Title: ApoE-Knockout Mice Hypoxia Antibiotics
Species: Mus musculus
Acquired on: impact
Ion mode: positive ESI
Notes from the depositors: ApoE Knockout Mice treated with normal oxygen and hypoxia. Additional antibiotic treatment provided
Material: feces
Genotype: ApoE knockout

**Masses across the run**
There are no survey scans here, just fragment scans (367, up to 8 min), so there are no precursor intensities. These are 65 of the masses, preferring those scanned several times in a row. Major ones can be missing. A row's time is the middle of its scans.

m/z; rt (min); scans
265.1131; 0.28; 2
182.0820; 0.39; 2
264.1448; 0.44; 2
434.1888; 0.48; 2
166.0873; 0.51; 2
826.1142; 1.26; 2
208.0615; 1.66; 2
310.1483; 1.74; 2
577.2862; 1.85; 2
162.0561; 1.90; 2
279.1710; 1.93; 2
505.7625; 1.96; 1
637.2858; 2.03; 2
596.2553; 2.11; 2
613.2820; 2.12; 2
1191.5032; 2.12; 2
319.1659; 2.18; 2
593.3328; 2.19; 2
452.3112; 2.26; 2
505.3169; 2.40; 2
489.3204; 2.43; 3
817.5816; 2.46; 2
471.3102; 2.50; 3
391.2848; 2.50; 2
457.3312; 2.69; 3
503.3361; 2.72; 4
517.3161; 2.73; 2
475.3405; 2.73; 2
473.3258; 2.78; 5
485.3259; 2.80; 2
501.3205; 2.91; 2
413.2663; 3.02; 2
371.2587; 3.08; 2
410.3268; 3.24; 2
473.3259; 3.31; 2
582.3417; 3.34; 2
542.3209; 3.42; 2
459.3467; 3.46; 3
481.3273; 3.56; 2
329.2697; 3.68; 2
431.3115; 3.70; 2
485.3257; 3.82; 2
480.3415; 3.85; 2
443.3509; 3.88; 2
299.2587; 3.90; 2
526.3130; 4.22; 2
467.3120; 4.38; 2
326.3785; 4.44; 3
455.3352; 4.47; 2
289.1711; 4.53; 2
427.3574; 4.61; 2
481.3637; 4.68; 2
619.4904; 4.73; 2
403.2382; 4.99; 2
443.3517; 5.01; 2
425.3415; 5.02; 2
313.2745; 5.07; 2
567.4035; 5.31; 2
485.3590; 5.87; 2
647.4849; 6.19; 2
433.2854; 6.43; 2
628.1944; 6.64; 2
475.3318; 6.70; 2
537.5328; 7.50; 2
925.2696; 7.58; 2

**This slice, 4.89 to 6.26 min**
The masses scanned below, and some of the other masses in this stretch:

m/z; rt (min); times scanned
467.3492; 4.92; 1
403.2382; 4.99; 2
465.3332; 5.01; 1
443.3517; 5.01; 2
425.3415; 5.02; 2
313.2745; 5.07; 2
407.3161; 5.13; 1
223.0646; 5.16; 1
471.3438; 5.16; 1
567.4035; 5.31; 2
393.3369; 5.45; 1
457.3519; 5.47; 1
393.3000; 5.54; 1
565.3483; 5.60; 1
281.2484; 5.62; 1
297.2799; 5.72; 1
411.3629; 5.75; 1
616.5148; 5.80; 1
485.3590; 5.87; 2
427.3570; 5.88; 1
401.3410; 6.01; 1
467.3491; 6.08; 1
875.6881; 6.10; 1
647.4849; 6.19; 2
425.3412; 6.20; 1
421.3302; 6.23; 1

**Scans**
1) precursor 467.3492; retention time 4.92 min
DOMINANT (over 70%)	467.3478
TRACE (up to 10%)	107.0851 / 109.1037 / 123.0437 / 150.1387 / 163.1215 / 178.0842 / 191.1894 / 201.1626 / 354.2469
Ion formula probably C29H48NaO3+.

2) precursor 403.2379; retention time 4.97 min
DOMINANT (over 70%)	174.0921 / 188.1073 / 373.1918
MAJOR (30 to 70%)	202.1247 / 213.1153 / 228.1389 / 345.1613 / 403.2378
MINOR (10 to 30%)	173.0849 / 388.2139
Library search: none. Formula candidates: C18H35N4O4S+ 0.41.

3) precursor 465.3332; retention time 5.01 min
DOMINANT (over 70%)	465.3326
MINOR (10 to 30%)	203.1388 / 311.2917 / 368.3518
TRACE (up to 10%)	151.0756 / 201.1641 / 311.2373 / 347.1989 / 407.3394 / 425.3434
Ion formula C29H46NaO3+; adduct and structure open. Another ion of the same compound would help confirm this.

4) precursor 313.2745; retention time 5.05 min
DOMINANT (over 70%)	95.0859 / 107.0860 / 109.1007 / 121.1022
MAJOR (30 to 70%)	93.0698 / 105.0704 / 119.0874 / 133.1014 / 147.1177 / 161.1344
C19H37O3+; most likely C19H36O3 as [M+H]+. No structure assigned. Estimated probability 0.77.
Peak formulas, by exact mass: 93.0698 = C7H9+ | 95.0859 = C7H11+ | 105.0704 = C8H9+ | 107.0860 = C8H11+ | 109.1007 = C8H13+ | 121.1022 = C9H13+ | 147.1177 = C11H15+

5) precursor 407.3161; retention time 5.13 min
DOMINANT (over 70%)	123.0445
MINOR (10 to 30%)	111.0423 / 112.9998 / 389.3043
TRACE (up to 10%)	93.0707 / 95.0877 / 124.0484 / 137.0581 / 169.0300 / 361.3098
C25H43O4+; most likely C25H42O4 as [M+H]+. No structure assigned. Estimated probability 0.91.
Peak formulas, by exact mass: 93.0707 = C7H9+ | 123.0445 = C7H7O2+ | 361.3098 = C24H41O2+ (loss of CH2O2) | 389.3043 = C25H41O3+ (loss of H2O)
Possible structures for C25H42O4 [M+H]+ (probability): O=C(O)CCCCCCCCCCCCCCCCCCc1cc(O)cc(O)c1 (in silico) (0.11) | none of these (0.89)

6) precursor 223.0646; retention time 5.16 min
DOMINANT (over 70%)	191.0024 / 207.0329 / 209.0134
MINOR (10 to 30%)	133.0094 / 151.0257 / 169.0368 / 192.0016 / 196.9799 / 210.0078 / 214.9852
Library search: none. No formula scored well.

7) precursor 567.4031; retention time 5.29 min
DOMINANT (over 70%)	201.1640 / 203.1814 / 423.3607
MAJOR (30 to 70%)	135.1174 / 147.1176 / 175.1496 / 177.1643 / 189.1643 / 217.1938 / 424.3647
Ion formula C36H55O5+; adduct and structure open. Estimated probability 1.00.
Peak formulas, by exact mass: 135.1174 = C10H15+ | 147.1176 = C11H15+ | 175.1496 = C13H19+ | 177.1643 = C13H21+ | 189.1643 = C14H21+ | 201.1640 = C15H21+ | 203.1814 = C15H23+ | 423.3607 = C30H47O+

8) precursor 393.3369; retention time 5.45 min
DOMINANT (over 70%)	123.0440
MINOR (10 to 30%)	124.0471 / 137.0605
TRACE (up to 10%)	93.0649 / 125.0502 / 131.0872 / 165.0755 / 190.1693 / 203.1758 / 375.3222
Ion formula probably C25H45O3+. A better scan would help confirm this. Estimated probability 0.82.
Peak formulas, by exact mass: 123.0440 = C7H7O2+ | 137.0605 = C8H9O2+

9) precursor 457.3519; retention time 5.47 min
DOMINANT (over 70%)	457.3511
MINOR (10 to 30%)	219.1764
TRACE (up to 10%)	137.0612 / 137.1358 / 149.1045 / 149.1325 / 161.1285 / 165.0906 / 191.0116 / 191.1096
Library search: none. No formula scored well. Fragments with one fitting formula: 149.1325 C11H17+, 137.0612 C8H9O2+.

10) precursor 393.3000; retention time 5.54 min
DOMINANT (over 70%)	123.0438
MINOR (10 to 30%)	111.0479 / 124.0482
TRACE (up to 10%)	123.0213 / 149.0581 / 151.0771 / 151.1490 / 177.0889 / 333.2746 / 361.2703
C24H41O4+; most likely C24H40O4 as [M+H]+. No structure assigned. Estimated probability 0.79.
Peak formulas, by exact mass: 123.0438 = C7H7O2+ | 151.1490 = C11H19+

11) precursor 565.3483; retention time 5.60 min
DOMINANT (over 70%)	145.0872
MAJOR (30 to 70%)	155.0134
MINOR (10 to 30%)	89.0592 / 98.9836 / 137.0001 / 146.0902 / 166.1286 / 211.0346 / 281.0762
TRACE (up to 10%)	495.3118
Ion formula probably C28H54O9P+.
Peak formulas, by exact mass: 89.0592 = C4H9O2+ | 98.9836 = H4O4P+ | 137.0001 = C3H6O4P+ | 145.0872 = C7H13O3+ | 495.3118 = C24H48O8P+ (loss of C4H6O)

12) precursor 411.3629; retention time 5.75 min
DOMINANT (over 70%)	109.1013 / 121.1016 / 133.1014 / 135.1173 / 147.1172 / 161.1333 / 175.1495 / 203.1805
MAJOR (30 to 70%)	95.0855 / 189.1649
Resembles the [M+H]+ spectrum of Soyaspongenol C (CC1(C)C=CC2(C)CCC3(C)C(=CCC4C5(C)CCC(O)C(C)(CO)C5CCC43C)C2C1, m/z 441.3727); the precursor differs by -CH2O. Formula C29H46O, [M+H]+. The formula is firmer than the structure.
Peak formulas, by exact mass: 95.0855 = C7H11+ | 109.1013 = C8H13+ | 121.1016 = C9H13+ | 135.1173 = C10H15+ | 147.1172 = C11H15+ | 161.1333 = C12H17+ | 175.1495 = C13H19+ | 189.1649 = C14H21+ | 203.1805 = C15H23+

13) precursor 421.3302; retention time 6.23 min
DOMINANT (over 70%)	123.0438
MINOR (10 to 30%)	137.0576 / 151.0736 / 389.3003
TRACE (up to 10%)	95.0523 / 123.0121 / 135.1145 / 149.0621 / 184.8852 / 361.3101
C26H45O4+; most likely C26H44O4 as [M+H]+. No structure assigned. Estimated probability 0.79.
Peak formulas, by exact mass: 123.0438 = C7H7O2+ | 361.3101 = C24H41O2+ (loss of C2H4O2)

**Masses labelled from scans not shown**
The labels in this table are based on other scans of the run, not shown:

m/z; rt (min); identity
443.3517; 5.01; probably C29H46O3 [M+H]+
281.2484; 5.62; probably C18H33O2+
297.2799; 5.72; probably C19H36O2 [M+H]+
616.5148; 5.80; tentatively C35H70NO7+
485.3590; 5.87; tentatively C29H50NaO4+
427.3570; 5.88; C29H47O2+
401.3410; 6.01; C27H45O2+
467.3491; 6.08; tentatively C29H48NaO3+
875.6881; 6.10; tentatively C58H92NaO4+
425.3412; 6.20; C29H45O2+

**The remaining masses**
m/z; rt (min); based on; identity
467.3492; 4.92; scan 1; tentatively C29H48NaO3+
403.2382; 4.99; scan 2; not assigned
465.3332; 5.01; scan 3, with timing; probably [M+Na]+ of the molecule that gives 443.3517 (C29H46O3)
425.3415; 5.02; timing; probably [M+H-H2O]+ of the molecule that gives 443.3517 (C29H46O3)
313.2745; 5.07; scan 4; probably C19H36O3 [M+H]+
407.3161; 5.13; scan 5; probably C25H42O4 [M+H]+
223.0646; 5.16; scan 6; not assigned
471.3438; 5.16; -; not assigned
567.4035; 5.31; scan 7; C36H55O5+
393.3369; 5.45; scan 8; tentatively C25H45O3+
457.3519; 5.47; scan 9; not assigned
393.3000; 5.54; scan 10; probably C24H40O4 [M+H]+
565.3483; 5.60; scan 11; tentatively C28H54O9P+
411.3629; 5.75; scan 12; probably C29H46O [M+H]+
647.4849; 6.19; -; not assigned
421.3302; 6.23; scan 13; probably C26H44O4 [M+H]+

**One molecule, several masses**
- At 5.01 min, 3 masses probably come from one molecule, C29H46O3: 443.3517 [M+H]+, 465.3332 [M+Na]+ and 425.3415 [M+H-H2O]+.